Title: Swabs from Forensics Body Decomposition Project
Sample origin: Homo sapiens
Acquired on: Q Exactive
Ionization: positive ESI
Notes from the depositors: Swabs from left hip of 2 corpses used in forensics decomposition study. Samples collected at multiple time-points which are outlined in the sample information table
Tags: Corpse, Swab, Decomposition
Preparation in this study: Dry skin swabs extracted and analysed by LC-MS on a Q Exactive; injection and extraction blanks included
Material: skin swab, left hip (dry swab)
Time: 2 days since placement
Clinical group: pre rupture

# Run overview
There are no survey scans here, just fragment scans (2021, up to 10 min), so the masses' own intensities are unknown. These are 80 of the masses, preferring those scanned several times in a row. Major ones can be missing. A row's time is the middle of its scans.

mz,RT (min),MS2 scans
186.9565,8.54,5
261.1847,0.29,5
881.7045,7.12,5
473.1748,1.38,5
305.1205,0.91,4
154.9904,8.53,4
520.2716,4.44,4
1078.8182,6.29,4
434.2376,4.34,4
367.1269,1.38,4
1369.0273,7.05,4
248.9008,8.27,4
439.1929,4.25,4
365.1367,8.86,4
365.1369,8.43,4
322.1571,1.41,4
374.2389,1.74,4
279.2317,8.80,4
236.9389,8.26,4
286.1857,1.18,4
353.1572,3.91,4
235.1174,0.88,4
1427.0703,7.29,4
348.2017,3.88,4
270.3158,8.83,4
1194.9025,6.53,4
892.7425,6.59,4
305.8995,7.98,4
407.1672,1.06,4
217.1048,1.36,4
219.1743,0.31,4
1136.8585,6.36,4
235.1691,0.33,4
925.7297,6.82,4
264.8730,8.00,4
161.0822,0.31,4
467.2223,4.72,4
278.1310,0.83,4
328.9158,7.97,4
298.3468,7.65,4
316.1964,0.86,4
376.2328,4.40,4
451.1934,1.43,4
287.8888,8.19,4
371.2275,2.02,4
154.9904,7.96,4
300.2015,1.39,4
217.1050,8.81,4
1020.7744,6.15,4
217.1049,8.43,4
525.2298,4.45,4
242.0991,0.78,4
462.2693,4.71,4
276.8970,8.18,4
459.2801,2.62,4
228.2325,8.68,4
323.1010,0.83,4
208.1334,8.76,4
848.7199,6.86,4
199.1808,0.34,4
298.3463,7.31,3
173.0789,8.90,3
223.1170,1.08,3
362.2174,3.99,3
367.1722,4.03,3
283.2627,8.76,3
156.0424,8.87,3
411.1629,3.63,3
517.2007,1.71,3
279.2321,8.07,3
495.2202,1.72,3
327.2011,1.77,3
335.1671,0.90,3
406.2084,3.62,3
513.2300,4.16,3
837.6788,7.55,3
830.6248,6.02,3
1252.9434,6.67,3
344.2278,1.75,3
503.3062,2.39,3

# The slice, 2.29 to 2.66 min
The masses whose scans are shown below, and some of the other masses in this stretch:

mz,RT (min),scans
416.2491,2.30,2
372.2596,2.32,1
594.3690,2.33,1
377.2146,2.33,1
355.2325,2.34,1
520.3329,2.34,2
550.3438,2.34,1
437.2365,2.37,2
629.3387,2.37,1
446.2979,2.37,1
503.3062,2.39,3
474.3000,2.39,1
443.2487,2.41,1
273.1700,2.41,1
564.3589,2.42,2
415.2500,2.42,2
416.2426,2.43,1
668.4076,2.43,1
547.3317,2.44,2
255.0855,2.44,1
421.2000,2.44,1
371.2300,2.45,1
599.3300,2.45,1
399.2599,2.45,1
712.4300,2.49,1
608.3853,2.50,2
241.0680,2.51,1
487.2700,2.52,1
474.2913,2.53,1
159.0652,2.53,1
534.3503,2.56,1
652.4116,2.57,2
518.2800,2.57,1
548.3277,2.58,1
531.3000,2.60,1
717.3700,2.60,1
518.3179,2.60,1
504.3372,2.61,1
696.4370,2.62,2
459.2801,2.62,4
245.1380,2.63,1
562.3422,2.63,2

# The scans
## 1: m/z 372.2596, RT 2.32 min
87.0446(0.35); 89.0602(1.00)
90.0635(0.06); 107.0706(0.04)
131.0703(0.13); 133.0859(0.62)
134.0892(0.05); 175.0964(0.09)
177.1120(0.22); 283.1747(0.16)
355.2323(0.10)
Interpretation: C16H38NO8+; most likely C16H34O8 as [M+NH4]+. No structure assigned.
Peak formulas, by exact mass: m/z 87.0446 C4H7O2+; m/z 89.0602 C4H9O2+; m/z 107.0706 C4H11O3+; m/z 131.0703 C6H11O3+; m/z 175.0964 C8H15O4+; m/z 283.1747 C12H27O7+ loss of C4H11NO; m/z 355.2323 C16H35O8+ loss of NH3

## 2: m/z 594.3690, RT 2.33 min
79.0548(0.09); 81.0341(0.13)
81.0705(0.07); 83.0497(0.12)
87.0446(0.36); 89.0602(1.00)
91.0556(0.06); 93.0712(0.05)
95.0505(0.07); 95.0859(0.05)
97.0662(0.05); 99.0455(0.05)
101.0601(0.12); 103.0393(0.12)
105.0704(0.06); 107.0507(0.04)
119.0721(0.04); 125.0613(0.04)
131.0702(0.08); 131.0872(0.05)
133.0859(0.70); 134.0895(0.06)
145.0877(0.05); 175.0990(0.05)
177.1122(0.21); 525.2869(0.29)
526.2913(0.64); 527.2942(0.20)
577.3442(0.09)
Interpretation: C25H56NO14+; most likely C25H52O14 as [M+NH4]+. No structure assigned.
Chance of each structure for C25H52O14 [M+NH4]+: OCCOCCOCCOCCOCCOCCOCC(O)COCCOCCOCCOCCOCCO (in silico) 8%; COC(O)COCCOCCOCCOCCOCCOCCOCCOCCOCCOCCOCCO 7%; OCCOCCOCCOCCOCCOCCOCCOCCOCCOCCOCCOCC(O)CO (in silico) 4%; something else 81%
Peak formulas, by exact mass: m/z 79.0548 C6H7+; m/z 81.0341 C5H5O+; m/z 81.0705 C6H9+; m/z 83.0497 C5H7O+; m/z 87.0446 C4H7O2+; m/z 89.0602 C4H9O2+; m/z 93.0712 C7H9+; m/z 95.0859 C7H11+; m/z 101.0601 C5H9O2+; m/z 103.0393 C4H7O3+; m/z 105.0704 C8H9+; m/z 131.0702 C6H11O3+; m/z 577.3442 C25H53O14+ loss of NH3

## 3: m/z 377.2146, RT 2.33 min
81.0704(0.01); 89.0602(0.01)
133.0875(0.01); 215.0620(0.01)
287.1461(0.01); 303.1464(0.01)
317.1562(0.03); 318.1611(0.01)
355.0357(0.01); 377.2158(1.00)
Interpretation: Appears at about the same time as scan 1, and the two masses fit one molecule, C16H34O8, as [M+NH4]+ there and [M+Na]+ here. The ion is then C16H34NaO8+.
Peak formulas, by exact mass: m/z 81.0704 C6H9+; m/z 89.0602 C4H9O2+; m/z 287.1461 C12H24NaO6+ loss of C4H10O2; m/z 317.1562 C13H26NaO7+ loss of C3H8O; m/z 377.2158 precursor

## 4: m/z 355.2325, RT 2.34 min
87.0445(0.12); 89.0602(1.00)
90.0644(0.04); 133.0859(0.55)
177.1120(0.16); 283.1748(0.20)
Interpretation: Elutes with scan 1, and together they fit one molecule, C16H34O8, as [M+NH4]+ there and [M+H]+ here. From this scan alone: Candidate ion formulas, none certain: C16H35O8+ 0.61. The first would be C16H34O8 as [M+H]+. If C16H35O8+: peaks explained: 283.1748 C12H27O7+, 89.0602 C4H9O2+, 87.0445 C4H7O2+.

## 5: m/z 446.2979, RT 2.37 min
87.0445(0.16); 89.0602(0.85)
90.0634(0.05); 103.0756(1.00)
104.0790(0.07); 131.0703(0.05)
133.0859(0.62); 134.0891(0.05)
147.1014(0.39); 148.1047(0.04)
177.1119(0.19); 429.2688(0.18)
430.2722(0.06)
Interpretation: C19H44NO10+; most likely C19H40O10 as [M+NH4]+. No structure assigned.
Chance of each structure for C19H40O10 [M+NH4]+: nonaethylene glycol monomethyl ether, COCCOCCOCCOCCOCCOCCOCCOCCOCCO 50%; something else 50%
Peak formulas, by exact mass: m/z 87.0445 C4H7O2+; m/z 89.0602 C4H9O2+; m/z 103.0756 C5H11O2+; m/z 131.0703 C6H11O3+; m/z 147.1014 C7H15O3+; m/z 429.2688 C19H41O10+ loss of NH3

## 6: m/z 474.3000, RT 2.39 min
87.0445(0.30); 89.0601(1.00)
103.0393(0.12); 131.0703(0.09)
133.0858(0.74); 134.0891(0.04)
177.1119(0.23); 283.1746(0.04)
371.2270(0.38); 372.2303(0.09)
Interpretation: Small ions: 103.0393 C4H7O3+, 89.0601 C4H9O2+, 87.0445 C4H7O2+.

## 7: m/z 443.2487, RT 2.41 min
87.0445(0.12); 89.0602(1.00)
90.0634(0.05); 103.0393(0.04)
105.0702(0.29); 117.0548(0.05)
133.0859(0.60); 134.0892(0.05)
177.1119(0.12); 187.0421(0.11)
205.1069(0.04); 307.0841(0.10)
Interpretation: C19H39O11+; most likely C19H38O11 as [M+H]+. No structure assigned. Likely class: Carboxylic acids and derivatives.
Chance of each structure for C19H38O11 [M+H]+: O=C(O)CCOCCOCCOCCOCCOCCOCCOCCOCCO 17%; O=COCCOCCOCCOCCOCCOCCOCCOCCOCCO (in silico) 14%; COC(=O)COCCOCCOCCOCCOCCOCCOCCOCCO 3%; something else 66%
Peak formulas, by exact mass: m/z 87.0445 C4H7O2+; m/z 89.0602 C4H9O2+; m/z 103.0393 C4H7O3+; m/z 105.0702 C8H9+; m/z 117.0548 C5H9O3+; m/z 205.1069 C9H17O5+

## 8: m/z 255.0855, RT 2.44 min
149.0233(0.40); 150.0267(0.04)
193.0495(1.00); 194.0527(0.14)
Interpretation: C12H15O6+; most likely C12H14O6 as [M+H]+. No structure assigned.
Chance of each structure for C12H14O6 [M+H]+: Bis(2-Hydroxyethyl) terephthalate, O=C(OCCO)c1ccc(C(=O)OCCO)cc1 31%; bis(2-hydroxyethyl) benzene-1,2-dicarboxylate, O=C(OCCO)c1ccccc1C(=O)OCCO 16%; something else 53%
Peak formulas, by exact mass: m/z 149.0233 C8H5O3+; m/z 193.0495 C10H9O4+ loss of C2H6O2

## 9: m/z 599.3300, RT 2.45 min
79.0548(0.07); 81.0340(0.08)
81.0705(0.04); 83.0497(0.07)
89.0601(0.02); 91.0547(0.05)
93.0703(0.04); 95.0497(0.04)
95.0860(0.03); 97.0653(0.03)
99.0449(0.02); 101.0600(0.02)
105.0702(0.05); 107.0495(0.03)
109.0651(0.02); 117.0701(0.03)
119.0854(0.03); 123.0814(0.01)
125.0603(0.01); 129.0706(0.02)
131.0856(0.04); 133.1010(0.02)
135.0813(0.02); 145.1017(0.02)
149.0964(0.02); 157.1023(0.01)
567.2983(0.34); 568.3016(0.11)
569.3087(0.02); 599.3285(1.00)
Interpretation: Small ions: 135.0813 C9H11O+, 131.0856 C10H11+, 119.0854 C9H11+, 117.0701 C9H9+, 105.0702 C8H9+, 95.0860 C7H11+, 93.0703 C7H9+, 91.0547 C7H7+, 89.0601 C4H9O2+, 83.0497 C5H7O+, 81.0705 C6H9+, 79.0548 C6H7+.

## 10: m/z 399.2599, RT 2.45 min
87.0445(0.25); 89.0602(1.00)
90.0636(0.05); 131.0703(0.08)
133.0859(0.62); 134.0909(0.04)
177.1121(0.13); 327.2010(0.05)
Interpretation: C18H39O9+; most likely C18H38O9 as [M+H]+. No structure assigned.
Peak formulas, by exact mass: m/z 87.0445 C4H7O2+; m/z 89.0602 C4H9O2+; m/z 131.0703 C6H11O3+; m/z 327.2010 C14H31O8+ loss of C4H8O

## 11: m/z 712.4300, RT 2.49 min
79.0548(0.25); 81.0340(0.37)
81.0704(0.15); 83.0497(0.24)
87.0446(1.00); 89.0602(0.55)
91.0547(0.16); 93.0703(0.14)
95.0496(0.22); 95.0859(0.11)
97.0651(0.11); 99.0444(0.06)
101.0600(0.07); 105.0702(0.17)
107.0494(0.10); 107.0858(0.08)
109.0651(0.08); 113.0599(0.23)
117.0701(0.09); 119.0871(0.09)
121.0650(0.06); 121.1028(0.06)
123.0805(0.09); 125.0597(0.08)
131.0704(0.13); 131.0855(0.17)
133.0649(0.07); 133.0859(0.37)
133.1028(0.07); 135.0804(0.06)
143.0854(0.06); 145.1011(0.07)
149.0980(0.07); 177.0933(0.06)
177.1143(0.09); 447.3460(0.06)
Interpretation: Small ions: 145.1011 C11H13+, 143.0854 C11H11+, 131.0855 C10H11+, 117.0701 C9H9+, 107.0858 C8H11+, 105.0702 C8H9+, 95.0859 C7H11+, 93.0703 C7H9+, 91.0547 C7H7+, 89.0602 C4H9O2+, 87.0446 C4H7O2+, 81.0704 C6H9+, 79.0548 C6H7+. Candidate ion formulas, none certain: C37H62NO12+ 0.12.

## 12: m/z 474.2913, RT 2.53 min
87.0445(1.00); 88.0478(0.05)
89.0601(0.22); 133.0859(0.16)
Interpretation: C20H44NO11+; most likely C20H40O11 as [M+NH4]+. No structure assigned.
Chance of each structure for C20H40O11 [M+NH4]+: CC(=O)OCCOCCOCCOCCOCCOCCOCCOCCOCCO (in silico) 23%; something else 77%
Peak formulas, by exact mass: m/z 87.0445 C4H7O2+; m/z 89.0601 C4H9O2+

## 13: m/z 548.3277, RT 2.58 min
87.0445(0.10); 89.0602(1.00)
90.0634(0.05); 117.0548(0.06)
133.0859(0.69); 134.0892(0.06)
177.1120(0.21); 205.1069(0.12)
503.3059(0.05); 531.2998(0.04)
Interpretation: C23H50NO13+; most likely C23H46O13 as [M+NH4]+. No structure assigned.
Chance of each structure for C23H46O13 [M+NH4]+: O=C(O)CCOCCOCCOCCOCCOCCOCCOCCOCCOCCOCCO 20%; COC(=O)COCCOCCOCCOCCOCCOCCOCCOCCOCCOCCO 12%; O=COCCOCCOCCOCCOCCOCCOCCOCCOCCOCCOCCO (in silico) 11%; something else 57%
Peak formulas, by exact mass: m/z 87.0445 C4H7O2+; m/z 89.0602 C4H9O2+; m/z 117.0548 C5H9O3+; m/z 205.1069 C9H17O5+; m/z 503.3059 C22H47O12+ loss of CH3NO; m/z 531.2998 C23H47O13+ loss of NH3

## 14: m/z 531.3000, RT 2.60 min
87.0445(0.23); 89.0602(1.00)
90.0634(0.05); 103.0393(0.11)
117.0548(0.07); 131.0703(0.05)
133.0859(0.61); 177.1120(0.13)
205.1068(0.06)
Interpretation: Elutes with scan 13, and together they fit one molecule, C23H46O13, as [M+NH4]+ there and [M+H]+ here. That would make the ion C23H47O13+.
Peak formulas, by exact mass: m/z 87.0445 C4H7O2+; m/z 89.0602 C4H9O2+; m/z 103.0393 C4H7O3+; m/z 117.0548 C5H9O3+; m/z 131.0703 C6H11O3+; m/z 205.1068 C9H17O5+

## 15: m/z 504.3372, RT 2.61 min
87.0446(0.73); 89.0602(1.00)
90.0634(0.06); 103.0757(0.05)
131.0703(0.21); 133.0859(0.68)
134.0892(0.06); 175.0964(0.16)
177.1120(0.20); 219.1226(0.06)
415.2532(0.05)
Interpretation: [M+NH4]+ of C22H46O11; best candidate, uncertain: CCOCCOCCOCCOCCOCCOCCOCCOCCOCCOCCO. Likely class: Organooxygen compounds.
Chance of each structure for C22H46O11 [M+NH4]+: CCOCCOCCOCCOCCOCCOCCOCCOCCOCCOCCO 61%; OCCOCCOCCOCCOCCCCOCCOCCOCCOCCOCCO 3%; something else 36%
Peak formulas, by exact mass: m/z 87.0446 C4H7O2+; m/z 89.0602 C4H9O2+; m/z 103.0757 C5H11O2+; m/z 131.0703 C6H11O3+; m/z 175.0964 C8H15O4+; m/z 219.1226 C10H19O5+; m/z 415.2532 C18H39O10+ loss of C4H11NO

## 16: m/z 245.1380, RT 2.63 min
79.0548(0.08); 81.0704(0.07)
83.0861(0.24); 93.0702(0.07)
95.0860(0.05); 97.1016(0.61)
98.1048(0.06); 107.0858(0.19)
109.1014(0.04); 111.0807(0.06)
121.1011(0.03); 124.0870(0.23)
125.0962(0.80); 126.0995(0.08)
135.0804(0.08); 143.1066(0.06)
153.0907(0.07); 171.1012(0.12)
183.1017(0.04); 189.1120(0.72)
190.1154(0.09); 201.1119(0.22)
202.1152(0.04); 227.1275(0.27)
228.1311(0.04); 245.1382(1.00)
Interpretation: Ion formula C12H21O5+; adduct and structure open.
Peak formulas, by exact mass: m/z 79.0548 C6H7+; m/z 81.0704 C6H9+; m/z 83.0861 C6H11+; m/z 93.0702 C7H9+; m/z 95.0860 C7H11+; m/z 97.1016 C7H13+; m/z 107.0858 C8H11+; m/z 109.1014 C8H13+; m/z 111.0807 C7H11O+; m/z 121.1011 C9H13+; m/z 125.0962 C8H13O+; m/z 135.0804 C9H11O+; m/z 143.1066 C8H15O2+; m/z 153.0907 C9H13O2+ loss of C3H8O3; m/z 171.1012 C9H15O3+ loss of C3H6O2; m/z 183.1017 C10H15O3+ loss of C2H6O2; m/z 189.1120 C9H17O4+ loss of C3H4O; m/z 201.1119 C10H17O4+ loss of C2H4O; m/z 227.1275 C12H19O4+ loss of H2O; m/z 245.1382 precursor

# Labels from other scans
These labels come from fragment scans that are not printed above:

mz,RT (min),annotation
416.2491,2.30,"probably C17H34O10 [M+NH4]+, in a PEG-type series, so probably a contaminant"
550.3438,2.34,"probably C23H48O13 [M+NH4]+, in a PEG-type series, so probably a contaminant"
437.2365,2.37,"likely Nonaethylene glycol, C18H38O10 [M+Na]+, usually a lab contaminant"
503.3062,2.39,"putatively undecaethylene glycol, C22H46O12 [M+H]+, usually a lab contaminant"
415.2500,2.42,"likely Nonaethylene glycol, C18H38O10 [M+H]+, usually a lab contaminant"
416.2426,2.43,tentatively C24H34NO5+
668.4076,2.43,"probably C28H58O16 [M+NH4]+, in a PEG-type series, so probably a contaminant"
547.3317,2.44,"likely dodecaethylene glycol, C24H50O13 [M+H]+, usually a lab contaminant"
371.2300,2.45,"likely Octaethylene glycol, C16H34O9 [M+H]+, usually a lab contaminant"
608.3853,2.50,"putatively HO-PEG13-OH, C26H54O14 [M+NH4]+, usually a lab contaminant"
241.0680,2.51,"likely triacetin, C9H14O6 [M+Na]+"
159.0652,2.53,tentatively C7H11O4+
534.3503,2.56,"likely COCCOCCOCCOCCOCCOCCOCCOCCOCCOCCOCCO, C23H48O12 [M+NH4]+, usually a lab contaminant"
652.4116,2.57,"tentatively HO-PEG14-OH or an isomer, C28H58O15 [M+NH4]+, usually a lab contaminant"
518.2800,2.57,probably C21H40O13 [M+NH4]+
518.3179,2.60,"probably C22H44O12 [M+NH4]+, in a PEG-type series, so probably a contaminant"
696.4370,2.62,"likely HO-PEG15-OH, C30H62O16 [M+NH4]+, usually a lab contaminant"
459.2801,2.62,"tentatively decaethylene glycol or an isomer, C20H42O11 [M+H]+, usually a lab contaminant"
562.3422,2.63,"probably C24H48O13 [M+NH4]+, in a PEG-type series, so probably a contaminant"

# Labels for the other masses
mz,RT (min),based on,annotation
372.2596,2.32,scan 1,probably C16H34O8 [M+NH4]+
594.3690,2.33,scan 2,"probably C25H52O14 [M+NH4]+, in a PEG-type series, so probably a contaminant"
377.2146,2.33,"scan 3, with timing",probably [M+Na]+ of the molecule that gives 372.2596 (C16H34O8)
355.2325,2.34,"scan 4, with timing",probably [M+H]+ of the molecule that gives 372.2596 (C16H34O8)
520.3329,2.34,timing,"probably [M+NH4]+ of the molecule that gives 503.3062 (putatively undecaethylene glycol), usually a lab contaminant"
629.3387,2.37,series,"likely a PEG-type polymer or detergent, in a series 44.026 Da apart in neutral mass"
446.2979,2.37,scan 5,"probably C19H40O10 [M+NH4]+, in a PEG-type series, so probably a contaminant"
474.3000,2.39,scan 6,no label
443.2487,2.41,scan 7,"probably C19H38O11 [M+H]+, in a PEG-type series, so probably a contaminant"
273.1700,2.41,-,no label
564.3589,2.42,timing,"probably [M+NH4]+ of the molecule that gives 547.3317 (likely dodecaethylene glycol), usually a lab contaminant"
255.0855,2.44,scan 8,probably C12H14O6 [M+H]+
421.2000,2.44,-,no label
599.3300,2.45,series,"likely a PEG-type polymer or detergent, in a series 44.026 Da apart in neutral mass"
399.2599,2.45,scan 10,probably C18H38O9 [M+H]+
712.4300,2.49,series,"likely a PEG-type polymer or detergent, in a series 44.026 Da apart in neutral mass"
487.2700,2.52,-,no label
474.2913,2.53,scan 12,"probably C20H40O11 [M+NH4]+, in a PEG-type series, so probably a contaminant"
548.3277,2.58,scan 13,"probably C23H46O13 [M+NH4]+, in a PEG-type series, so probably a contaminant"
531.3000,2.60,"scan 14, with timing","probably [M+H]+ of the molecule that gives 548.3277 (C23H46O13), in a PEG-type series, so probably a contaminant"
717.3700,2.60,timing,"probably [M+K]+ of the molecule that gives 696.4370 (likely HO-PEG15-OH), usually a lab contaminant"
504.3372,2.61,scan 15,"tentatively CCOCCOCCOCCOCCOCCOCCOCCOCCOCCOCCO, C22H46O11 [M+NH4]+, usually a lab contaminant"
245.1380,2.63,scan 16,C12H21O5+

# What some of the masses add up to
- At 2.32 min, 3 masses probably come from one molecule, C16H34O8: 372.2596 [M+NH4]+, 355.2325 [M+H]+ and 377.2146 [M+Na]+.
- At 2.39 min, 2 masses probably come from one molecule, putatively undecaethylene glycol (C22H46O12), usually a lab contaminant: 503.3062 [M+H]+ and 520.3329 [M+NH4]+.
- At 2.44 min, 2 masses probably come from one molecule, likely dodecaethylene glycol (C24H50O13), usually a lab contaminant: 547.3317 [M+H]+ and 564.3589 [M+NH4]+.
- At 2.58 min, 2 masses probably come from one molecule, C23H46O13, in a PEG-type series, so probably a contaminant: 548.3277 [M+NH4]+ and 531.3000 [M+H]+.
- At 2.62 min, 2 masses probably come from one molecule, likely HO-PEG15-OH (C30H62O16), usually a lab contaminant: 696.4370 [M+NH4]+ and 717.3700 [M+K]+.